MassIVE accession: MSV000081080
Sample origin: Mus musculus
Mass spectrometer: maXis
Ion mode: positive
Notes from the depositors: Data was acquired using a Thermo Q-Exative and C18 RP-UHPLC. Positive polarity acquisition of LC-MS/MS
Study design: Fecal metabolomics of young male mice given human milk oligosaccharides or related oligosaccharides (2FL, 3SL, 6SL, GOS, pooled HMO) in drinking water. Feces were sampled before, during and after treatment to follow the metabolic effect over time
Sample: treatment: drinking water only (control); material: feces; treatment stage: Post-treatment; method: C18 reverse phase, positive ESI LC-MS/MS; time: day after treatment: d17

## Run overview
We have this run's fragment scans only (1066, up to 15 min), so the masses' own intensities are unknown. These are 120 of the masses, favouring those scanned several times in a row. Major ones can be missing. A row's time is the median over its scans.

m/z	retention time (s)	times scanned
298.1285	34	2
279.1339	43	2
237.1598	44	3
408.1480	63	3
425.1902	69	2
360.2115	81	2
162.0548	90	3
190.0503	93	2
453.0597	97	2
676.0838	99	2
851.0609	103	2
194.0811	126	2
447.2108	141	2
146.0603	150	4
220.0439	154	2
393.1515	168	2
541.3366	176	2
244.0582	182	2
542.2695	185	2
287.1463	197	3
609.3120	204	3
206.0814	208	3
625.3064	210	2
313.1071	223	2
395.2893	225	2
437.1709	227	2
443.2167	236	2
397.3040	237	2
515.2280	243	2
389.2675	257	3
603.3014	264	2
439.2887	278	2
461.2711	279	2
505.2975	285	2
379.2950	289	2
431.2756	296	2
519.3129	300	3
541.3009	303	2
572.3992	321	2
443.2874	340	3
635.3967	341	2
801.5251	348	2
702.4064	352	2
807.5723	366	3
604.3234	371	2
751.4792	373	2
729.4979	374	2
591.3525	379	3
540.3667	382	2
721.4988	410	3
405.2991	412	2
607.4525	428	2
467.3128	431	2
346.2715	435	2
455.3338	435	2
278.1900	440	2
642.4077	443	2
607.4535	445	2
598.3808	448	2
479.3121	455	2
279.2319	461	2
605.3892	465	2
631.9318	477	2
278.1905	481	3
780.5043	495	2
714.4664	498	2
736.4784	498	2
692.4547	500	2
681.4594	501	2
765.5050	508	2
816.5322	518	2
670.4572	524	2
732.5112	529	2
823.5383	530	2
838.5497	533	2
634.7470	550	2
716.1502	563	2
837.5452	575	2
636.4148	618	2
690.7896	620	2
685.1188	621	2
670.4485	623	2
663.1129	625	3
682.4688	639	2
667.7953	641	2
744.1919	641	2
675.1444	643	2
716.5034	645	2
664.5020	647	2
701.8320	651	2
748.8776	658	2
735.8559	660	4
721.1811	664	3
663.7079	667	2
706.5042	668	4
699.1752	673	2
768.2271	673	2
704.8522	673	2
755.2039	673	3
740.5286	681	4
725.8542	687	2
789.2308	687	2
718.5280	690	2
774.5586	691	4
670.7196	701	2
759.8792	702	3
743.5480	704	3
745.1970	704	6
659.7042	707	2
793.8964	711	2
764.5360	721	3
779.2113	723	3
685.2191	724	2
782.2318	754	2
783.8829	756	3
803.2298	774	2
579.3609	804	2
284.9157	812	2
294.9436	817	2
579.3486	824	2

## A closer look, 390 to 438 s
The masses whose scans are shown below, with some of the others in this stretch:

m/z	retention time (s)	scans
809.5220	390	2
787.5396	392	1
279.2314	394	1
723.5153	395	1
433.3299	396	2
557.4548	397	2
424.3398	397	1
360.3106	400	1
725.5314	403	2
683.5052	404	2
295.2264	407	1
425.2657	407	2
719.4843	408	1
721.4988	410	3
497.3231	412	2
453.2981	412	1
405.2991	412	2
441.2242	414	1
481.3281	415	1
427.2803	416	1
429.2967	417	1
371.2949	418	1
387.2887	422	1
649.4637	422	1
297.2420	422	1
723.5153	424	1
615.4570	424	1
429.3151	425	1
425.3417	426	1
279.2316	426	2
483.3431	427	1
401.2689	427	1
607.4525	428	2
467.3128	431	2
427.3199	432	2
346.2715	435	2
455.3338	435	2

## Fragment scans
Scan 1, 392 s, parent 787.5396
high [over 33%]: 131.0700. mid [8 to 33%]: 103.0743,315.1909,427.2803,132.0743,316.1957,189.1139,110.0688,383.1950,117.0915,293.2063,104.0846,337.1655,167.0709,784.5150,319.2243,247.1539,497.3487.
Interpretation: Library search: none. Formula: undetermined. Fragments with one fitting formula: 117.0915 C6H13O2+.

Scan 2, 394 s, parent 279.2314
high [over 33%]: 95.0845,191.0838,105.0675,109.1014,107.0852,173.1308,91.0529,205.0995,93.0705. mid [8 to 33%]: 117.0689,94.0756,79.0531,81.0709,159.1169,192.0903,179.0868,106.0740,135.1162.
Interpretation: Ion formula C18H31O2+; adduct and structure open. Much of the strong signal is not assigned to this ion.

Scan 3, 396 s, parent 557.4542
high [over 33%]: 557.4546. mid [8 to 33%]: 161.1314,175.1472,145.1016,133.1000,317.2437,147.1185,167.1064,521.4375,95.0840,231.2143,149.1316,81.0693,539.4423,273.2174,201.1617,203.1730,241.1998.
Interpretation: Tentative composition C36H61O4+. Estimated probability 0.82.
Fragment ions:
81.0693 C6H9+
95.0840 C7H11+
133.1000 C10H13+
145.1016 C11H13+
149.1316 C11H17+
161.1314 C12H17+
167.1064 C10H15O2+
175.1472 C13H19+
201.1617 C15H21+
521.4375 C36H57O2+
539.4423 C36H59O3+
557.4546 C36H61O4+ precursor
Chance of each structure for C36H60O4 [M+H]+:
14% CCC=CCC=CCC=CCC=CCC=CCCCC(=O)OC(CCCCCCCCCCCCC)CC(=O)O
12% CCC=CCC=CCC=CCC=CCC=CCCCCCC(=O)OC(CCCCCCCCCCC)CC(=O)O
5% CCC=CCC=CCC=CCC=CC(CCCCCCCC(=O)O)OC(=O)CCCCCCCC=CCCCC
69% not listed

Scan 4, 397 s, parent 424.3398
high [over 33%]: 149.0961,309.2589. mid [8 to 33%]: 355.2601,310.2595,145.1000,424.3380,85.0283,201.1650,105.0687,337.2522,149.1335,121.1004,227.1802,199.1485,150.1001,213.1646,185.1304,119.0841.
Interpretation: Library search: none. Ranked ion formulas (unconfirmed): C25H46NO4+, score 0.39. Fragments with one fitting formula: 121.1004 C9H13+, 85.0283 C4H5O2+.

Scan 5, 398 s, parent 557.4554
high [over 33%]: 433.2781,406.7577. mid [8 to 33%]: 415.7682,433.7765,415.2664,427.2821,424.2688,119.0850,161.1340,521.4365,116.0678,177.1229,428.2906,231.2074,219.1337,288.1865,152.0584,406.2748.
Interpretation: Tentative composition C36H61O4+. This scan alone may not settle the call. Much of the strong signal is not assigned to this ion.

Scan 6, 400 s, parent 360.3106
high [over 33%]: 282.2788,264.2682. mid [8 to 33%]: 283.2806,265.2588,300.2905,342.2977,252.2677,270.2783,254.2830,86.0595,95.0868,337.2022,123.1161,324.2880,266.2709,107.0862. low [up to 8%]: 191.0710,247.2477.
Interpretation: Tentatively the lipid Cer 20:0;O3 (C20H41NO4, [M+H]+). Estimated probability 0.65.
Fragment ions:
86.0595 C4H8NO+
107.0862 C8H11+
123.1161 C9H15+
252.2677 C17H34N+
254.2830 C17H36N+
264.2682 C18H34N+
270.2783 C17H36NO+
282.2788 C18H36NO+
300.2905 C18H38NO2+
324.2880 C20H38NO2+
342.2977 C20H40NO3+

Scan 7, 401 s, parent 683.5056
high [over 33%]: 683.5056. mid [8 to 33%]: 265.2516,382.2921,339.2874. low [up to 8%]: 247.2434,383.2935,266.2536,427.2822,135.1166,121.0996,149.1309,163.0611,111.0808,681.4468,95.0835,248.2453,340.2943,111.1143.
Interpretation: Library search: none. Formula: undetermined. Fragments with one fitting formula: 135.1166 C10H15+, 111.0808 C7H11O+.

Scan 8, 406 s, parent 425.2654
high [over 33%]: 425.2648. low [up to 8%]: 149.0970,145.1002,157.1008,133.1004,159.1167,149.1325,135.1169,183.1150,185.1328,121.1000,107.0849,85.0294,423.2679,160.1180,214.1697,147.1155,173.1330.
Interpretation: Tentative composition C25H38NaO4+. This ion alone may not settle the call. Estimated probability 0.89.
Fragment ions:
85.0294 C4H5O2+
107.0849 C8H11+
121.1000 C9H13+
133.1004 C10H13+
135.1169 C10H15+
145.1002 C11H13+
147.1155 C11H15+
149.0970 C10H13O+
149.1325 C11H17+
157.1008 C12H13+
159.1167 C12H15+
173.1330 C13H17+
185.1328 C14H17+
425.2648 C25H38NaO4+ precursor

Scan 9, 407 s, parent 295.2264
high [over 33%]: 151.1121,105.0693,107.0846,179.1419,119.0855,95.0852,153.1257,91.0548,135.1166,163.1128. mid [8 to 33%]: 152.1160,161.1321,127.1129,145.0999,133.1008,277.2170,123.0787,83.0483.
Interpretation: C18H31O3+; most likely C18H30O3 as [M+H]+. No structure assigned. Estimated probability 0.79.
Fragment ions:
83.0483 C5H7O+
91.0548 C7H7+
95.0852 C7H11+
105.0693 C8H9+
107.0846 C8H11+
119.0855 C9H11+
133.1008 C10H13+
135.1166 C10H15+
145.0999 C11H13+
151.1121 C10H15O+
161.1321 C12H17+
179.1419 C12H19O+
277.2170 C18H29O2+

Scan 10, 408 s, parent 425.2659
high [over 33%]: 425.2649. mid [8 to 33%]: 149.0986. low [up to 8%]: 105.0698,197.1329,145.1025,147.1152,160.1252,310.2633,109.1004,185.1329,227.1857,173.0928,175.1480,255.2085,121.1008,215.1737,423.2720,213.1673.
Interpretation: Tentative composition C25H38NaO4+. This scan alone may not settle the call.

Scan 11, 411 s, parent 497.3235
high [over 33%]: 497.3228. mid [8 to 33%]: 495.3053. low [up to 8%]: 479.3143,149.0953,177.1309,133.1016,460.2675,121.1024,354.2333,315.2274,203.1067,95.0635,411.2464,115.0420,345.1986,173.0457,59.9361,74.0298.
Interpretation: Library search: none. Ranked ion formulas (unconfirmed): C26H45N2O7+, score 0.16. Neutral losses: H2O to 479.3143. Fragments with one fitting formula: 133.1016 C10H13+.

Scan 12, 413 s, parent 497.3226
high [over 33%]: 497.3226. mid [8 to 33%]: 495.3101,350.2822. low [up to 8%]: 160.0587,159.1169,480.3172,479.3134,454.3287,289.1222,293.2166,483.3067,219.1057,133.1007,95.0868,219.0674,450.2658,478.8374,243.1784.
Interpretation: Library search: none. Formula: undetermined. Neutral losses: H2O to 479.3134. Fragments with one fitting formula: 159.1169 C12H15+, 133.1007 C10H13+.

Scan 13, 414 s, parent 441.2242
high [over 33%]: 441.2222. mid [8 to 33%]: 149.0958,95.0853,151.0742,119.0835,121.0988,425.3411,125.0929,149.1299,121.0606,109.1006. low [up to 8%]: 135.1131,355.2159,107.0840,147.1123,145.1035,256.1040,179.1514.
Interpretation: Tentative composition C24H34NaO6+. Estimated probability 0.88.
Fragment ions:
95.0853 C7H11+
109.1006 C8H13+
125.0929 C6H14NaO+
149.0958 C10H13O+
151.0742 C9H11O2+
441.2222 C24H34NaO6+ precursor

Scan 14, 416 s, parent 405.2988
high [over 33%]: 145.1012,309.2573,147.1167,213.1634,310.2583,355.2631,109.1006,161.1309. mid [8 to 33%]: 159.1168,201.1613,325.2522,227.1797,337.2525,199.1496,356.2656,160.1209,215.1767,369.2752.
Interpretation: [M+H]+ of C25H40O4; best candidate, uncertain: methyl (3alpha)-3-hydroxy-12-oxocholan-24-oate, COC(=O)CCC(C)C1CCC2C3CCC4CC(O)CCC4(C)C3CC(=O)C12C. Estimated probability 0.57. Class: Steroids and steroid derivatives.
Fragment ions:
109.1006 C8H13+
145.1012 C11H13+
147.1167 C11H15+
159.1168 C12H15+
161.1309 C12H17+
213.1634 C16H21+
227.1797 C17H23+
309.2573 C23H33+
325.2522 C23H33O+
337.2525 C24H33O+
355.2631 C24H35O2+
369.2752 C25H37O2+
Chance of each structure for C25H40O4 [M+H]+:
57% methyl (3alpha)-3-hydroxy-12-oxocholan-24-oate, COC(=O)CCC(C)C1CCC2C3CCC4CC(O)CCC4(C)C3CC(=O)C12C
7% 7b-Hydroxy-3-oxo-5b-cholan-24-oate, COC(=O)CCC(C)C1CCC2C3C(O)CC4CC(=O)CCC4(C)C3CCC12C
7% COC(=O)CCC(C)C1CCC2C3CCC4CCCCC4(C)C3C(O)C(=O)C12C
3% COC1CCC2(C)C(CCC3C2CC(=O)C2(C)C(C(C)CCC(=O)O)CCC32)C1
26% not listed

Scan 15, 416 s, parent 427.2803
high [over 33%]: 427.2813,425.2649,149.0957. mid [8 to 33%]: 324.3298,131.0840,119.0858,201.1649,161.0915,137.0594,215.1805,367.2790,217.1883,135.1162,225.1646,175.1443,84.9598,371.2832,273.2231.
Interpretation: Appears at about the same time as scan 14, and the two masses fit one molecule, C25H40O4, as [M+H]+ there and [M+Na]+ here. So this ion is probably C25H40NaO4+.

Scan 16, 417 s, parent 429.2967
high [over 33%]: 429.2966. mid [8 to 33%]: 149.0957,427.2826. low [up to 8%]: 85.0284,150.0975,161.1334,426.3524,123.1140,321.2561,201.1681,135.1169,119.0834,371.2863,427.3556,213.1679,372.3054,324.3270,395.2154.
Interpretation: Tentative composition C27H41O4+. This scan alone may not settle the call.

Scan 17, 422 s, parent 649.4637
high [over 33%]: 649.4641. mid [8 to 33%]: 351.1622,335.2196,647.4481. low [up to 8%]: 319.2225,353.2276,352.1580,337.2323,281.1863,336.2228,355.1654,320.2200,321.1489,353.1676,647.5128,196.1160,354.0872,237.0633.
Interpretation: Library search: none. Formula: undetermined.

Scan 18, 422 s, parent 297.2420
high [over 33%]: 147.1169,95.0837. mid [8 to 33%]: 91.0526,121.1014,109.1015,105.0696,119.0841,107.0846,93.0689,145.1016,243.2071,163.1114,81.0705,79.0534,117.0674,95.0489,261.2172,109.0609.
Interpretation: C18H33O3+; most likely C18H32O3 as [M+H]+. No structure assigned. Estimated probability 0.76.
Fragment ions:
79.0534 C6H7+
81.0705 C6H9+
93.0689 C7H9+
95.0489 C6H7O+
105.0696 C8H9+
107.0846 C8H11+
109.1015 C8H13+
119.0841 C9H11+
121.1014 C9H13+
145.1016 C11H13+
147.1169 C11H15+
163.1114 C11H15O+

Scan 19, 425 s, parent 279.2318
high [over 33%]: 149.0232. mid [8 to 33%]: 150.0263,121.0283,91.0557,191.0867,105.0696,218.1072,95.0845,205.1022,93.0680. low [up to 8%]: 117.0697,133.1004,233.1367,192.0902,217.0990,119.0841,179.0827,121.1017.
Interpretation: Tentative composition C18H31O2+. Much of the strong signal is not assigned to this ion.

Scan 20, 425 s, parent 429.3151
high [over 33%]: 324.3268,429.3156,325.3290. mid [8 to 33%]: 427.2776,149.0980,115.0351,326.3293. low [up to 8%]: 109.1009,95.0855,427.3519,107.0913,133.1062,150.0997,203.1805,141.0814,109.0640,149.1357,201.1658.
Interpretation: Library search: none. Formula: undetermined. Fragments with one fitting formula: 109.1009 C8H13+, 95.0855 C7H11+.

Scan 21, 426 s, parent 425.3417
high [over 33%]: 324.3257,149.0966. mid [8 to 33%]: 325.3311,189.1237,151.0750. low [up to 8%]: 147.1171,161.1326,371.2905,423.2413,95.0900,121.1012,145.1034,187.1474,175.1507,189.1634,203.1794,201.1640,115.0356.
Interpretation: Tentative composition C29H45O2+. This scan alone may not settle the call. Much of the strong signal is not assigned to this ion.

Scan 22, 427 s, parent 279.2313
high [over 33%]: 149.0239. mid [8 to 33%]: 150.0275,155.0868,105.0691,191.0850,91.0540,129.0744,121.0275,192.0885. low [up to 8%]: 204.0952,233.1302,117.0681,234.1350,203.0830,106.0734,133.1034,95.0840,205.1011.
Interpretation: Tentative composition C18H31O2+. Much of the strong signal is not assigned to this ion.

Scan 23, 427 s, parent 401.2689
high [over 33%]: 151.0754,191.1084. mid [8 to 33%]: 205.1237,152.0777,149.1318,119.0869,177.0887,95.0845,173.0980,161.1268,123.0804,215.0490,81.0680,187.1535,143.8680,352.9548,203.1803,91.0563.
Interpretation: C25H37O4+; most likely C25H36O4 as [M+H]+. No structure assigned.

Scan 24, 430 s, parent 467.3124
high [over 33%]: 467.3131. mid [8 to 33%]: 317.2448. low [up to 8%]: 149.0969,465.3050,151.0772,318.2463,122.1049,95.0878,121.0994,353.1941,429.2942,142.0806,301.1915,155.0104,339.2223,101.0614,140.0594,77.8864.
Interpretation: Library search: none. Formula: undetermined. Fragments with one fitting formula: 149.0969 C10H13O+.

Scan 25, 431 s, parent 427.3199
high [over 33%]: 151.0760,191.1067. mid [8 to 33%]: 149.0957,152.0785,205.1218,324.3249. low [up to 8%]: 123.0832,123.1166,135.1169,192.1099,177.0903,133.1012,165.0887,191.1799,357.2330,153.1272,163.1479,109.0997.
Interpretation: Tentative composition C28H43O3+. Estimated probability 0.82.
Fragment ions:
123.1166 C9H15+
133.1012 C10H13+
135.1169 C10H15+
149.0957 C10H13O+
151.0760 C9H11O2+
153.1272 C10H17O+
177.0903 C11H13O2+
191.1067 C12H15O2+
191.1799 C14H23+
205.1218 C13H17O2+
Chance of each structure for C28H42O3 [M+H]+:
29% 13'-Hydroxy-gamma-tocotrienol, CC(=CCCC(C)=CCCC(C)=CCCC1(C)CCc2cc(O)c(C)c(C)c2O1)CO
71% not listed

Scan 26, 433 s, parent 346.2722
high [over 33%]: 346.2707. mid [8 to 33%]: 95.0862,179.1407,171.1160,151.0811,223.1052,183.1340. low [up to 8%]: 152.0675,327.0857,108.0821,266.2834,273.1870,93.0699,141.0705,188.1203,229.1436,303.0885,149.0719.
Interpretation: Tentative composition C20H37NNaO2+. This scan alone may not settle the call.

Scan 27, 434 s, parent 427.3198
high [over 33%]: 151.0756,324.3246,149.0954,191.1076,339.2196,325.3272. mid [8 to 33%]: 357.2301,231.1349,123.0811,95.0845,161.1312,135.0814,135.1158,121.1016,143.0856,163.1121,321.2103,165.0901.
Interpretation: Tentative composition C28H43O3+.

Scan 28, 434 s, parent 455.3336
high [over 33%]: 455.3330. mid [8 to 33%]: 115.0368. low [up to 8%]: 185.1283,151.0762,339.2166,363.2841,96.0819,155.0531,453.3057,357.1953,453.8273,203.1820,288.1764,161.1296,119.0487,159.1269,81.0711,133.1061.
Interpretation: Tentative composition C24H48NaO6+.

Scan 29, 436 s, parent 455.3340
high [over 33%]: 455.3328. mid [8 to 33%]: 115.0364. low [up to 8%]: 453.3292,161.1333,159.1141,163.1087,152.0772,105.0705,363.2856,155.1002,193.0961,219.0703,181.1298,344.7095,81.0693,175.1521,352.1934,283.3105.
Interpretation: Tentative composition C24H48NaO6+. This scan alone may not settle the call.

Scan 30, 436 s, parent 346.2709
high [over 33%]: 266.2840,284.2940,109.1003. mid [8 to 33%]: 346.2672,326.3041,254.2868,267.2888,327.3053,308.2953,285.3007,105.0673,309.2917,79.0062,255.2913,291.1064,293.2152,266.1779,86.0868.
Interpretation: Tentative composition C20H37NNaO2+. This scan alone may not settle the call. Much of the strong signal is not assigned to this ion.

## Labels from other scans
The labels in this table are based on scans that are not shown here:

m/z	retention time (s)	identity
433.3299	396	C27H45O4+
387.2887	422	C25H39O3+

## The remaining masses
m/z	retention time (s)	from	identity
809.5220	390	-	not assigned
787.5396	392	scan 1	not assigned
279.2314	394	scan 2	probably C18H31O2+ (the spectrum may be mixed)
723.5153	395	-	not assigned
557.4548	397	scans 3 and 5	tentatively C36H61O4+
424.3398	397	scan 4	not assigned
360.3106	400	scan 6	tentatively Cer 20:0;O3, C20H41NO4 [M+H]+
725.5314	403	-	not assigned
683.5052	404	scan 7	not assigned
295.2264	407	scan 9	probably C18H30O3 [M+H]+
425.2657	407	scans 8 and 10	tentatively C25H38NaO4+
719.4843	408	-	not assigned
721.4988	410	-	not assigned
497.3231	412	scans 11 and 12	not assigned
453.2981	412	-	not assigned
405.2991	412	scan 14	tentatively methyl (3alpha)-3-hydroxy-12-oxocholan-24-oate, C25H40O4 [M+H]+
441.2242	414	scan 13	tentatively C24H34NaO6+
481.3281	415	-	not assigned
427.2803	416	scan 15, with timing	probably [M+Na]+ of the molecule that gives 405.2991 (C25H40O4)
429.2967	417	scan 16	tentatively C27H41O4+
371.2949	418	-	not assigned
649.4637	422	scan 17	not assigned
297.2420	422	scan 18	probably C18H32O3 [M+H]+
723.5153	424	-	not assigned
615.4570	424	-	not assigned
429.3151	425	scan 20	not assigned
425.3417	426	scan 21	tentatively C29H45O2+ (the spectrum may be mixed)
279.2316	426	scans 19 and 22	tentatively C18H31O2+ (the spectrum may be mixed)
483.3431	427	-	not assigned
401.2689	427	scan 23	probably C25H36O4 [M+H]+
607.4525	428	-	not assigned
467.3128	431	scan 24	not assigned
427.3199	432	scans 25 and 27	tentatively C28H43O3+
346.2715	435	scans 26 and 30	tentatively C20H37NNaO2+
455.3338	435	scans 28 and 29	tentatively C24H48NaO6+

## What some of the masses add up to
- At 412 s, 2 masses probably come from one molecule, tentatively methyl (3alpha)-3-hydroxy-12-oxocholan-24-oate (C25H40O4): 405.2991 [M+H]+ and 427.2803 [M+Na]+.